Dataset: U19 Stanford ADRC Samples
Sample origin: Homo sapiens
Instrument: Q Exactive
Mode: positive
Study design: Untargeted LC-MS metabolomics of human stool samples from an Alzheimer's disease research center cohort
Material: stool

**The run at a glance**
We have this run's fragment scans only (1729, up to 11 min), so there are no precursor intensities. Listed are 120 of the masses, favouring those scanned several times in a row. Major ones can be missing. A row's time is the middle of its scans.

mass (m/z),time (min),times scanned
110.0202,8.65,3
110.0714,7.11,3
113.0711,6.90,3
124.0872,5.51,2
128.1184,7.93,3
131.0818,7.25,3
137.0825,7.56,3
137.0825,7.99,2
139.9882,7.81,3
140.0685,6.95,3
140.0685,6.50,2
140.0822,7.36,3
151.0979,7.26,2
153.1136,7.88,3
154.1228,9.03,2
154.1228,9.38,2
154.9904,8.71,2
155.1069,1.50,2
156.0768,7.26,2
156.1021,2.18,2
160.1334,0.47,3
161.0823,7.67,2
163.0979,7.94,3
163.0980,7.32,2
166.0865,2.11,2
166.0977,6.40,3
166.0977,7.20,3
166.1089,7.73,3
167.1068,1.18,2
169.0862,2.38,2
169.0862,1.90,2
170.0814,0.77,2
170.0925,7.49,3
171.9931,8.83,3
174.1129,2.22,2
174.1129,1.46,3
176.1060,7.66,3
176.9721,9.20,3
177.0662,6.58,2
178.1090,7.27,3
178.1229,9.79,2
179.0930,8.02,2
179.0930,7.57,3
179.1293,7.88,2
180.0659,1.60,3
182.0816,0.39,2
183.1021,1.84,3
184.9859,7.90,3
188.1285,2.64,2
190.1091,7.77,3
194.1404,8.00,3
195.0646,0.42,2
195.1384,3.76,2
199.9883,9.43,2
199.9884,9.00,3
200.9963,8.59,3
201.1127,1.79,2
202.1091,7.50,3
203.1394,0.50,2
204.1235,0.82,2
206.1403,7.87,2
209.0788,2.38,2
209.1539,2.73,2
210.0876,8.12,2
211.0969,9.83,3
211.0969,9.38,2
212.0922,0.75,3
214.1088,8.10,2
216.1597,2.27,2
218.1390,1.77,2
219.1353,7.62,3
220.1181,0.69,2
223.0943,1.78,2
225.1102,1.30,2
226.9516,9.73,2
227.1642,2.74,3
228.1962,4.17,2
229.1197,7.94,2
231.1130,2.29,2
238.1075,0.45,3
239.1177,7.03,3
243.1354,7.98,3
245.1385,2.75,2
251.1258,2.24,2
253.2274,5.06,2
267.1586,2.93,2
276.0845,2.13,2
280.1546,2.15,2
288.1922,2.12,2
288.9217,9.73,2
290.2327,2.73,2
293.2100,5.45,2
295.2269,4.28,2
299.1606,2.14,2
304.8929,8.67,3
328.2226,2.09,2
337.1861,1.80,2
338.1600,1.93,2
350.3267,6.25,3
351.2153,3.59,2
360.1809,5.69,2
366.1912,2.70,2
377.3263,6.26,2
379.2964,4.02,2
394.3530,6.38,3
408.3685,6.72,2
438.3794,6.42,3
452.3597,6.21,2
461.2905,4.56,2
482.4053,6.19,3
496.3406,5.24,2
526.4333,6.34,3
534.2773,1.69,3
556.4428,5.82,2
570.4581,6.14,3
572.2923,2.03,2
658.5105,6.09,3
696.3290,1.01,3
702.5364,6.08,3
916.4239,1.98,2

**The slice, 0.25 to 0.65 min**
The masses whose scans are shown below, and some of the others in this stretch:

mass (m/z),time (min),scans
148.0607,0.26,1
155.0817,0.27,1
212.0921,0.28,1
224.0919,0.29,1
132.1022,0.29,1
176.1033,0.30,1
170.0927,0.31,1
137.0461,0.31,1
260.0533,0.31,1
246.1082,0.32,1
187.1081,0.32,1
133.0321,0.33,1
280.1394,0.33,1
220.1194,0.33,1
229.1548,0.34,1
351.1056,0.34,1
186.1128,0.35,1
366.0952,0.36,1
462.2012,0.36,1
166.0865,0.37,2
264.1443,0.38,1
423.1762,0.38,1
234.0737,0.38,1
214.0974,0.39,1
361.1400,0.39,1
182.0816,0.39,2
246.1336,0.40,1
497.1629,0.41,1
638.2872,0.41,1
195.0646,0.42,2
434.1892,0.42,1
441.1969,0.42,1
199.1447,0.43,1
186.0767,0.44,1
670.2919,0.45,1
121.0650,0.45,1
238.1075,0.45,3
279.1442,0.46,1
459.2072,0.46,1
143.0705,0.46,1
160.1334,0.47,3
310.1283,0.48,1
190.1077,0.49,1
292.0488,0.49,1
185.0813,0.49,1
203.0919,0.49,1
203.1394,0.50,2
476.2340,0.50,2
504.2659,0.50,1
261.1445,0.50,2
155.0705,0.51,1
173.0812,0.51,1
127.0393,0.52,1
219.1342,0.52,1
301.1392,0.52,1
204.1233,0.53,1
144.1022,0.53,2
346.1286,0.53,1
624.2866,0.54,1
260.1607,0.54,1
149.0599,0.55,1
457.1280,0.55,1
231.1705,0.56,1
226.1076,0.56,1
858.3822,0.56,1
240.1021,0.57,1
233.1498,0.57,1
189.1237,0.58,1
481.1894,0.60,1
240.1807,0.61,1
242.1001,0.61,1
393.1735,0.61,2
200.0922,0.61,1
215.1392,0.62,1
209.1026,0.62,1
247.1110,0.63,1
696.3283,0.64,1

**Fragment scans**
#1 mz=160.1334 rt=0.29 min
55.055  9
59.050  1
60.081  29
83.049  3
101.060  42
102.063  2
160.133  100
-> Composition C8H18NO2+; not identified further.
Annotated peaks: 55.055: C4H7+ | 60.081: C3H10N+ | 83.049: C5H7O+ | 101.060: C5H9O2+ (loss of C3H9N) | 160.133: C8H18NO2+ precursor

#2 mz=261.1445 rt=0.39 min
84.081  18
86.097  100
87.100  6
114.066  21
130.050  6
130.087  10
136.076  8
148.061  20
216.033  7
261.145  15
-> C11H20N2O5, [M+H]+: Leu-Glu or an isomer (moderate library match). CC(C)CC(N)C(=O)NC(CCC(=O)O)C(=O)O.
Annotated peaks: 84.081: C5H10N+ | 86.097: C5H12N+ | 130.050: C5H8NO3+ | 130.087: C6H12NO2+ | 136.076: C8H10NO+ | 148.061: C5H10NO4+ | 261.145: C11H21N2O5+ precursor

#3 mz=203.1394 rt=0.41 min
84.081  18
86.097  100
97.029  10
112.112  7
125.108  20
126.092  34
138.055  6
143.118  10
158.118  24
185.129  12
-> Composition C9H19N2O3+; not identified further.
Annotated peaks: 84.081: C5H10N+ | 86.097: C5H12N+ | 97.029: C5H5O2+ | 112.112: C7H14N+ (loss of C2H5NO3) | 125.108: C7H13N2+ (loss of C2H6O3) | 126.092: C7H12NO+ (loss of C2H7NO2) | 143.118: C7H15N2O+ (loss of C2H4O2) | 158.118: C8H16NO2+ (loss of CH3NO) | 185.129: C9H17N2O2+ (loss of H2O)

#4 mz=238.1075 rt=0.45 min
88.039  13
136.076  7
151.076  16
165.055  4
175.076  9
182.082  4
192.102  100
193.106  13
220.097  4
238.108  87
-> Likely formula C12H15NO4 ([M+H]+, ion C12H16NO4+).
Structure candidates for C12H15NO4 [M+H]+, most likely first: CC1(C)NC(C(=O)O)Cc2cc(O)c(O)cc21 (5%) | CCC1NC(C(=O)O)Cc2cc(O)c(O)cc21 (4%) | Salsoline-1-carboxylate, COc1cc2c(cc1O)CCNC2(C)C(=O)O (3%) | something else (88%)
Annotated peaks: 88.039: C3H6NO2+ | 136.076: C8H10NO+ | 151.076: C9H11O2+ (loss of C3H5NO2) | 175.076: C11H11O2+ (loss of CH5NO2) | 182.082: C9H12NO3+ (loss of C3H4O) | 192.102: C11H14NO2+ (loss of CH2O2) | 220.097: C12H14NO3+ (loss of H2O) | 238.108: C12H16NO4+ precursor

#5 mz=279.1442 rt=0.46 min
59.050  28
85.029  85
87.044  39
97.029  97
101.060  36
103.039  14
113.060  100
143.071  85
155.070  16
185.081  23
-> Fragments with one fitting formula: 143.071 C7H11O3+, 113.060 C6H9O2+, 103.039 C4H7O3+, 101.060 C5H9O2+, 87.044 C4H7O2+, 85.029 C4H5O2+, 59.050 C3H7O+. No confident formula. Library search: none.

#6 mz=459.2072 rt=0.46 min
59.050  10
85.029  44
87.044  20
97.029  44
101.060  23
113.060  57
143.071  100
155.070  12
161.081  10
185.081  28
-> Ion formula probably C18H35O13+.
Annotated peaks: 59.050: C3H7O+ | 85.029: C4H5O2+ | 87.044: C4H7O2+ | 97.029: C5H5O2+ | 101.060: C5H9O2+ | 113.060: C6H9O2+ | 143.071: C7H11O3+ | 155.070: C8H11O3+ | 161.081: C7H13O4+ | 185.081: C9H13O4+

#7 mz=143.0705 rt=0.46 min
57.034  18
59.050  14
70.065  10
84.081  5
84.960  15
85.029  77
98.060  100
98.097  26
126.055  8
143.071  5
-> Composition C7H11O3+; not identified further. Some main peaks are unassigned, so the spectrum may be mixed.

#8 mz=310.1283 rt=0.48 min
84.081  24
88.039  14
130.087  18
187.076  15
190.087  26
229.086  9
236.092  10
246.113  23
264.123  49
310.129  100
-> Composition C15H20NO6+; not identified further.
Annotated peaks: 84.081: C5H10N+ | 88.039: C3H6NO2+ | 130.087: C6H12NO2+ | 187.076: C12H11O2+ | 190.087: C11H12NO2+ | 229.086: C14H13O3+ | 236.092: C12H14NO4+ (loss of C3H6O2) | 246.113: C14H16NO3+ (loss of CH2O2 + H2O) | 264.123: C14H18NO4+ (loss of CH2O2) | 310.129: C15H20NO6+ precursor

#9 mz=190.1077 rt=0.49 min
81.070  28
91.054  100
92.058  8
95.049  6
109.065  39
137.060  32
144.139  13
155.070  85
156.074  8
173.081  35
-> Composition C8H16NO4+; not identified further.
Annotated peaks: 81.070: C6H9+ | 91.054: C7H7+ | 95.049: C6H7O+ | 109.065: C7H9O+ | 137.060: C8H9O2+ (loss of 2 H2O + NH3) | 155.070: C8H11O3+ (loss of H2O + NH3) | 173.081: C8H13O4+ (loss of NH3)

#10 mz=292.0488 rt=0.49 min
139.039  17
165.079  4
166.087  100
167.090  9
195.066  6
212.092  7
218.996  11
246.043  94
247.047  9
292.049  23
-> Composition C10H14NO7S+; not identified further. Class: Carboxylic acids and derivatives.
Annotated peaks: 139.039: C7H7O3+ | 166.087: C9H12NO2+ | 195.066: C10H11O4+ (loss of H3NO3S) | 212.092: C10H14NO4+ (loss of SO3) | 218.996: C7H7O6S+ (loss of C3H7NO) | 246.043: C9H12NO5S+ (loss of CH2O2) | 292.049: C10H14NO7S+ precursor

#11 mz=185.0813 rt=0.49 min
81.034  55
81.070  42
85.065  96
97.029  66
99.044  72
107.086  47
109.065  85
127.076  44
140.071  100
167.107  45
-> Likely formula C9H12O4 ([M+H]+, ion C9H13O4+).
Annotated peaks: 81.034: C5H5O+ | 81.070: C6H9+ | 85.065: C5H9O+ | 97.029: C5H5O2+ (loss of C4H8O2) | 99.044: C5H7O2+ (loss of C4H6O2) | 107.086: C8H11+ (loss of CH2O4) | 109.065: C7H9O+ (loss of C2H4O3) | 127.076: C7H11O2+ (loss of C2H2O2)

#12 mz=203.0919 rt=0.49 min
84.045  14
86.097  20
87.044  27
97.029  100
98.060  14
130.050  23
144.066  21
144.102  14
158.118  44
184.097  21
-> Fragments with one fitting formula: 144.066 C6H10NO3+, 130.050 C5H8NO3+, 98.060 C5H8NO+, 97.029 C5H5O2+, 87.044 C4H7O2+, 84.045 C4H6NO+. No confident formula. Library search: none.

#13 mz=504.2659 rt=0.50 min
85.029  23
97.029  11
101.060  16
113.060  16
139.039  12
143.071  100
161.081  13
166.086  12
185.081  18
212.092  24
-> Ion formula probably C20H42NO13+.
Annotated peaks: 85.029: C4H5O2+ | 97.029: C5H5O2+ | 101.060: C5H9O2+ | 113.060: C6H9O2+ | 139.039: C7H7O3+ | 143.071: C7H11O3+ | 161.081: C7H13O4+ | 166.086: C9H12NO2+ | 185.081: C9H13O4+ | 212.092: C10H14NO4+

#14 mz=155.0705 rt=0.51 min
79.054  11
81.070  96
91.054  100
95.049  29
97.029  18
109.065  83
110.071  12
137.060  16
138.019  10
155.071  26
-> Composition C8H11O3+; not identified further.
Annotated peaks: 79.054: C6H7+ (loss of C2H4O3) | 81.070: C6H9+ (loss of C2H2O3) | 91.054: C7H7+ (loss of CH2O2 + H2O) | 95.049: C6H7O+ (loss of C2H4O2) | 97.029: C5H5O2+ (loss of C3H6O) | 109.065: C7H9O+ (loss of CH2O2) | 137.060: C8H9O2+ (loss of H2O) | 155.071: C8H11O3+ precursor

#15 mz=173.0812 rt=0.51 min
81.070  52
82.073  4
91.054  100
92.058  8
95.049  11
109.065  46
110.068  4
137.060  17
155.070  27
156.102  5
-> Composition C8H13O4+; not identified further.
Annotated peaks: 81.070: C6H9+ (loss of C2H4O4) | 91.054: C7H7+ | 95.049: C6H7O+ (loss of C2H6O3) | 109.065: C7H9O+ (loss of CH2O2 + H2O) | 137.060: C8H9O2+ (loss of 2 H2O) | 155.070: C8H11O3+ (loss of H2O)

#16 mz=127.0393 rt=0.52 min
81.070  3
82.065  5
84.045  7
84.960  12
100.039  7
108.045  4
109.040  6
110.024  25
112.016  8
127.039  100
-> Ion formula probably C6H7O3+. This spectrum alone may not be enough to confirm it.

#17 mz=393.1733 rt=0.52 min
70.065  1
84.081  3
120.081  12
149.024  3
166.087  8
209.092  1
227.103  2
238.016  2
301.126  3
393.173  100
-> Fragments with one fitting formula: 120.081 C8H10N+, 84.081 C5H10N+, 70.065 C4H8N+. Commonly read as 120.081 (phenylalanine immonium), 84.081 (lysine or pipecolate immonium), though other structures fit. No confident formula. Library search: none.

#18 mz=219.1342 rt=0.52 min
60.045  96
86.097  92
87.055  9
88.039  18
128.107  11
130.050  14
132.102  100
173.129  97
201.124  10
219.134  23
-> Likely formula C9H18N2O4 ([M+H]+, ion C9H19N2O4+).
Structure candidates for C9H18N2O4 [M+H]+, most likely first: Ser-Ile, CCC(C)C(NC(=O)C(N)CO)C(=O)O (6%) | Serylleucine, CC(C)CC(NC(=O)C(N)CO)C(=O)O (5%) | something else (89%)
Annotated peaks: 60.045: C2H6NO+ | 86.097: C5H12N+ | 87.055: C3H7N2O+ | 88.039: C3H6NO2+ | 128.107: C7H14NO+ (loss of C2H5NO3) | 130.050: C5H8NO3+ (loss of C4H11NO) | 132.102: C6H14NO2+ (loss of C3H5NO2) | 173.129: C8H17N2O2+ (loss of CH2O2) | 201.124: C9H17N2O3+ (loss of H2O) | 219.134: C9H19N2O4+ precursor

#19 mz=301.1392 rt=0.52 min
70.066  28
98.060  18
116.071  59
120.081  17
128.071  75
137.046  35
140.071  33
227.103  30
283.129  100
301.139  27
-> Likely formula C13H20N2O6 ([M+H]+, ion C13H21N2O6+).
Annotated peaks: 70.066: C4H8N+ | 98.060: C5H8NO+ | 116.071: C5H10NO2+ | 120.081: C8H10N+ | 128.071: C6H10NO2+ | 140.071: C7H10NO2+ | 227.103: C10H15N2O4+ (loss of C3H6O2) | 283.129: C13H19N2O5+ (loss of H2O) | 301.139: C13H21N2O6+ precursor

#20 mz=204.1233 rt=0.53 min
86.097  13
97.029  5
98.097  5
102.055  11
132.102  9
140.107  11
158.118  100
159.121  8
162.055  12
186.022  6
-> Composition C9H18NO4+; not identified further. Class: Carboxylic acids and derivatives.
Annotated peaks: 86.097: C5H12N+ | 97.029: C5H5O2+ | 98.097: C6H12N+ | 102.055: C4H8NO2+ | 132.102: C6H14NO2+ (loss of C3H4O2) | 140.107: C8H14NO+ (loss of CH2O2 + H2O) | 158.118: C8H16NO2+ (loss of CH2O2)

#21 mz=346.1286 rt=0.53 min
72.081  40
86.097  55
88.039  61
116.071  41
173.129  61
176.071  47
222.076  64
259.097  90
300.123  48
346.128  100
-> Ion formula probably C18H20NO6+.
Annotated peaks: 72.081: C4H10N+ | 86.097: C5H12N+ | 88.039: C3H6NO2+ | 116.071: C5H10NO2+ | 176.071: C10H10NO2+ | 222.076: C11H12NO4+ | 259.097: C15H15O4+ (loss of C3H5NO2) | 300.123: C17H18NO4+ (loss of CH2O2) | 346.128: C18H20NO6+ precursor

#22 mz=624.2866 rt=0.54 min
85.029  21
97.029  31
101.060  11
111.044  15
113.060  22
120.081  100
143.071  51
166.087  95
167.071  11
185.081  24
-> Ranked ion formulas (unconfirmed): C27H46NO15+ 0.88. The first would be C27H42O15 as [M+NH4]+. Under C27H46NO15+: peaks explained: 185.081 C9H13O4+, 167.071 C9H11O3+, 166.087 C9H12NO2+, 143.071 C7H11O3+, 113.060 C6H9O2+, 111.044 C6H7O2+, 101.060 C5H9O2+, 97.029 C5H5O2+, 85.029 C4H5O2+. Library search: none.

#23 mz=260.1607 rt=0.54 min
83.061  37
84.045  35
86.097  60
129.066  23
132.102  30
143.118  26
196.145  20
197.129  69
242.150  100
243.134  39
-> Likely formula C11H21N3O4 ([M+H]+, ion C11H22N3O4+).
Structure candidates for C11H21N3O4 [M+H]+, most likely first: Gln-Ile, CCC(C)C(NC(=O)C(N)CCC(N)=O)C(=O)O (10%) | Gln-Leu, CC(C)CC(NC(=O)C(N)CCC(N)=O)C(=O)O (6%) | something else (84%)
Annotated peaks: 83.061: C4H7N2+ | 84.045: C4H6NO+ | 86.097: C5H12N+ | 129.066: C5H9N2O2+ | 132.102: C6H14NO2+ | 143.118: C7H15N2O+ | 196.145: C10H18N3O+ (loss of CH2O2 + H2O) | 197.129: C10H17N2O2+ (loss of CH5NO2) | 242.150: C11H20N3O3+ (loss of H2O) | 243.134: C11H19N2O4+ (loss of NH3)

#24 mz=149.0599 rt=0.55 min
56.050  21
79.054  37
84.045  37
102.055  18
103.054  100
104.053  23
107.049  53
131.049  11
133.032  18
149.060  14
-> Likely formula C9H8O2 ([M+H]+, ion C9H9O2+).
Annotated peaks: 79.054: C6H7+ (loss of C3H2O2) | 103.054: C8H7+ (loss of CH2O2) | 107.049: C7H7O+ (loss of C2H2O) | 131.049: C9H7O+ (loss of H2O) | 149.060: C9H9O2+ precursor

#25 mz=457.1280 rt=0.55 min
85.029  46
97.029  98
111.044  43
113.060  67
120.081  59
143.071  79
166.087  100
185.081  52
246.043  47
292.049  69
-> Ion formula probably C19H25N2O9S+.
Annotated peaks: 85.029: C4H5O2+ | 97.029: C5H5O2+ | 111.044: C6H7O2+ | 113.060: C6H9O2+ | 120.081: C8H10N+ | 143.071: C7H11O3+ | 166.087: C9H12NO2+ | 185.081: C9H13O4+ | 246.043: C9H12NO5S+ | 292.049: C10H14NO7S+

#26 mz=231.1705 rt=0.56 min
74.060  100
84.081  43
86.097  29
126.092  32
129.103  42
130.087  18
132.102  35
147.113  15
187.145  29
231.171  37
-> Likely formula C11H22N2O3 ([M+H]+, ion C11H23N2O3+). This scan alone may not settle the call.
Structure candidates for C11H22N2O3 [M+H]+, most likely first: 6-amino-2-(3-methylbutanoylamino)hexanoic acid, CC(C)CC(=O)NC(CCCCN)C(=O)O (10%) | something else (90%)
Annotated peaks: 74.060: C3H8NO+ | 84.081: C5H10N+ | 86.097: C5H12N+ | 126.092: C7H12NO+ | 129.103: C6H13N2O+ | 130.087: C6H12NO2+ | 132.102: C6H14NO2+ (loss of C5H9NO) | 147.113: C6H15N2O2+ (loss of C5H8O) | 187.145: C9H19N2O2+ (loss of C2H4O) | 231.171: C11H23N2O3+ precursor

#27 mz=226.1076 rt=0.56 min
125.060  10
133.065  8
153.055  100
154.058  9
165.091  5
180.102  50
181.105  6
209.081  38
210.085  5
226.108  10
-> [M+H]+ of C11H15NO4; best candidate, uncertain: 3-methoxy-alpha-methyl-tyrosine, COc1cc(CC(C)(N)C(=O)O)ccc1O. Class: Phenylpropanoic acids.
Structure candidates for C11H15NO4 [M+H]+, most likely first: 3-methoxy-alpha-methyl-tyrosine, COc1cc(CC(C)(N)C(=O)O)ccc1O (66%) | something else (34%)
Annotated peaks: 125.060: C7H9O2+ | 133.065: C9H9O+ (loss of C2H7NO3) | 153.055: C8H9O3+ (loss of C3H7NO) | 165.091: C10H13O2+ (loss of CH3NO2) | 180.102: C10H14NO2+ (loss of CH2O2) | 209.081: C11H13O4+ (loss of NH3) | 226.108: C11H16NO4+ precursor

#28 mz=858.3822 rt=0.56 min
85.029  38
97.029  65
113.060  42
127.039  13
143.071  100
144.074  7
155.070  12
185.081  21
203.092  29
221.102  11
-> Ion formula probably C33H64NO24+.
Annotated peaks: 85.029: C4H5O2+ | 97.029: C5H5O2+ | 113.060: C6H9O2+ | 127.039: C6H7O3+ | 143.071: C7H11O3+ | 155.070: C8H11O3+ | 185.081: C9H13O4+ | 203.092: C9H15O5+ | 221.102: C9H17O6+

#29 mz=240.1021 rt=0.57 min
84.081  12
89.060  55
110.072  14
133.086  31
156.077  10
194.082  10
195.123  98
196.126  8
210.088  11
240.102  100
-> Fragments with one fitting formula: 133.086 C6H13O3+, 110.072 C5H8N3+, 89.060 C4H9O2+, 84.081 C5H10N+. Commonly read as 133.086 (polyethylene glycol unit), 89.060 (polyethylene glycol unit), though other structures fit. No confident formula. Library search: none.

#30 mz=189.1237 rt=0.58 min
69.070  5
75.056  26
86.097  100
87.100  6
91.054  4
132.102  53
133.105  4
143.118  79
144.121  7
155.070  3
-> Likely formula C8H16N2O3 ([M+H]+, ion C8H17N2O3+).
Structure candidates for C8H16N2O3 [M+H]+, most likely first: Gly-Ile, CCC(C)C(NC(=O)CN)C(=O)O (15%) | Gly-Leu, CC(C)CC(NC(=O)CN)C(=O)O (12%) | something else (73%)
Annotated peaks: 69.070: C5H9+ | 75.056: C2H7N2O+ | 86.097: C5H12N+ | 132.102: C6H14NO2+ (loss of C2H3NO) | 143.118: C7H15N2O+ (loss of CH2O2)

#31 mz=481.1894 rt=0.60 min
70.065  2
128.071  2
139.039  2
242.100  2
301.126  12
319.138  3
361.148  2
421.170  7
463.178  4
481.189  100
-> Neutral losses: H2O to 463.178, C2H4O2 to 421.170, C6H10O5 to 319.138, C6H12O6 to 301.126. Fragments with one fitting formula: 139.039 C7H7O3+, 128.071 C6H10NO2+, 70.065 C4H8N+. Commonly read as 70.065 (proline immonium), though other structures fit. No confident formula. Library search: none.

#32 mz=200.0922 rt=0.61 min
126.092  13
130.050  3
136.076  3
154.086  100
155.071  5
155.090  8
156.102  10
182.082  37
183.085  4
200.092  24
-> Ion formula probably C9H14NO4+.
Annotated peaks: 126.092: C7H12NO+ (loss of C2H2O3) | 154.086: C8H12NO2+ (loss of CH2O2) | 155.071: C8H11O3+ (loss of CH3NO) | 156.102: C8H14NO2+ (loss of CO2) | 182.082: C9H12NO3+ (loss of H2O) | 200.092: C9H14NO4+ precursor

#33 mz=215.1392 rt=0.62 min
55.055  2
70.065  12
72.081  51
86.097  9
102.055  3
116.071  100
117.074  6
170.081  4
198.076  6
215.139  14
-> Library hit: Valylproline; C10H18N2O3; [M+H]+; CC(C)C(N)C(=O)N1CCCC1C(=O)O.
Annotated peaks: 55.055: C4H7+ | 70.065: C4H8N+ pyrrolinium (proline/pyrrolidine immonium) | 72.081: C4H10N+ valine immonium | 86.097: C5H12N+ | 116.071: C5H10NO2+ (piece *N1CCCC1C(=O)O) | 170.081: C8H12NO3+ (loss of C2H7N) | 215.139: C10H19N2O3+ precursor

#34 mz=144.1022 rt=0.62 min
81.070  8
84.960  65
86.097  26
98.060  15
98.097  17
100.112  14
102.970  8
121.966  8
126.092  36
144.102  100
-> Ion formula probably C7H14NO2+.
Annotated peaks: 81.070: C6H9+ (loss of CH5NO2) | 86.097: C5H12N+ (loss of C2H2O2) | 98.060: C5H8NO+ (loss of C2H6O) | 98.097: C6H12N+ (loss of CH2O2) | 100.112: C6H14N+ (loss of CO2) | 126.092: C7H12NO+ (loss of H2O) | 144.102: C7H14NO2+ precursor

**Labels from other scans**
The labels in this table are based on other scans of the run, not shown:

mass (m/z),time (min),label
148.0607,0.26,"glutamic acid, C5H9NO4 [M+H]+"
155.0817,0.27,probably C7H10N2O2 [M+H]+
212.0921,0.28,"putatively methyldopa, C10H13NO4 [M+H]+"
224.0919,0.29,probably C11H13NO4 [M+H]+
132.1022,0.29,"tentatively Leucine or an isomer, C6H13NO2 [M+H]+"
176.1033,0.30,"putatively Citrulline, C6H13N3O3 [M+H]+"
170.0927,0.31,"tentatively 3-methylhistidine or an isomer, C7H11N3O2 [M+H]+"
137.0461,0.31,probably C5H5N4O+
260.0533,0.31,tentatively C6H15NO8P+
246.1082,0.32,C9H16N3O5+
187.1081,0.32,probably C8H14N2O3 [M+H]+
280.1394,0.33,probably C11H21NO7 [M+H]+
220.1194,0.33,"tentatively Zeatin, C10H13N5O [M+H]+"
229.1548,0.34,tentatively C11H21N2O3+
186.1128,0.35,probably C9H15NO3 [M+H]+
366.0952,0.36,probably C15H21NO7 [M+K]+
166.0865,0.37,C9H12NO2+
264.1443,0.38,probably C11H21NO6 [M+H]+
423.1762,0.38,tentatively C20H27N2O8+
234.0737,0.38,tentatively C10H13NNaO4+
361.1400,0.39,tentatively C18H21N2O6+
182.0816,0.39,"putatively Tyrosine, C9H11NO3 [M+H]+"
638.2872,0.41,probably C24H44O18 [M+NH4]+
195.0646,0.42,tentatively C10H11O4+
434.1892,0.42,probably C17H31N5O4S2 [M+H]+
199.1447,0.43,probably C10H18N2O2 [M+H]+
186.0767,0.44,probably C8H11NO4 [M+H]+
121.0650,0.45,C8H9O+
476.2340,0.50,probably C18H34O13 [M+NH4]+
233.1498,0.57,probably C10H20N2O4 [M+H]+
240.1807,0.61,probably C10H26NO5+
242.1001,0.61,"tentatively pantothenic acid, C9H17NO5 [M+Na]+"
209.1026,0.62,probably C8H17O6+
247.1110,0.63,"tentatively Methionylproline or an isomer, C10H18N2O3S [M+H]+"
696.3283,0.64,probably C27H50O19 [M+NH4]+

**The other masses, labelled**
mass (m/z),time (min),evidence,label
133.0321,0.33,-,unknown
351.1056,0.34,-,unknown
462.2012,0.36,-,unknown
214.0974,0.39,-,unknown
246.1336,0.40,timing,probably [M+H-H2O]+ of the molecule that gives 264.1443 (C11H21NO6)
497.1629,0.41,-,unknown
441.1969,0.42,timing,probably [M+H-H2O]+ of the molecule that gives 476.2340 (C18H34O13)
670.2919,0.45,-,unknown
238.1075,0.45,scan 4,probably C12H15NO4 [M+H]+
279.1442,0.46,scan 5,unknown
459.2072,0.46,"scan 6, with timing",probably [M+H]+ of the molecule that gives 476.2340 (C18H34O13)
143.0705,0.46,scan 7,probably C7H11O3+ (the spectrum may be mixed)
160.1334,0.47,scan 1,C8H18NO2+
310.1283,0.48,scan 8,C15H20NO6+
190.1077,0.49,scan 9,C8H16NO4+
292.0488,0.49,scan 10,C10H14NO7S+
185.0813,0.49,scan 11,probably C9H12O4 [M+H]+
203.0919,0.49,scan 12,unknown
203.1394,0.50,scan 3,C9H19N2O3+
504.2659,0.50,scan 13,tentatively C20H42NO13+
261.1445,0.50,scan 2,"tentatively Leu-Glu or an isomer, C11H20N2O5 [M+H]+"
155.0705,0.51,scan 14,C8H11O3+
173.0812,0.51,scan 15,C8H13O4+
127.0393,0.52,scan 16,tentatively C6H7O3+
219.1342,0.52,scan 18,probably C9H18N2O4 [M+H]+
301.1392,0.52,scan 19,probably C13H20N2O6 [M+H]+
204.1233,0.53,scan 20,C9H18NO4+
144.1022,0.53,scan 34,tentatively C7H14NO2+
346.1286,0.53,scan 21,tentatively C18H20NO6+
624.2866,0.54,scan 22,unknown
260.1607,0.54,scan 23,probably C11H21N3O4 [M+H]+
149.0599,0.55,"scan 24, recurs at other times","probably C9H8O2 [M+H]+ (perhaps background, or a peak's tail)"
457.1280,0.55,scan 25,tentatively C19H25N2O9S+
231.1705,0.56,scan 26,probably C11H22N2O3 [M+H]+
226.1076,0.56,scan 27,"tentatively 3-methoxy-alpha-methyl-tyrosine, C11H15NO4 [M+H]+"
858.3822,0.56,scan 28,tentatively C33H64NO24+
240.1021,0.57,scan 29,unknown
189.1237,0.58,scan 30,probably C8H16N2O3 [M+H]+
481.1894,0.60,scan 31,unknown
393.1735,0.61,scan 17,unknown
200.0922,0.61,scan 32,tentatively C9H14NO4+
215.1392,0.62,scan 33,"putatively Valylproline, C10H18N2O3 [M+H]+"

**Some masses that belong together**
- At 0.38 min, 2 masses probably come from one molecule, C11H21NO6: 264.1443 [M+H]+ and 246.1336 [M+H-H2O]+.
- At 0.50 min, 3 masses probably come from one molecule, C18H34O13: 476.2340 [M+NH4]+, 459.2072 [M+H]+ and 441.1969 [M+H-H2O]+.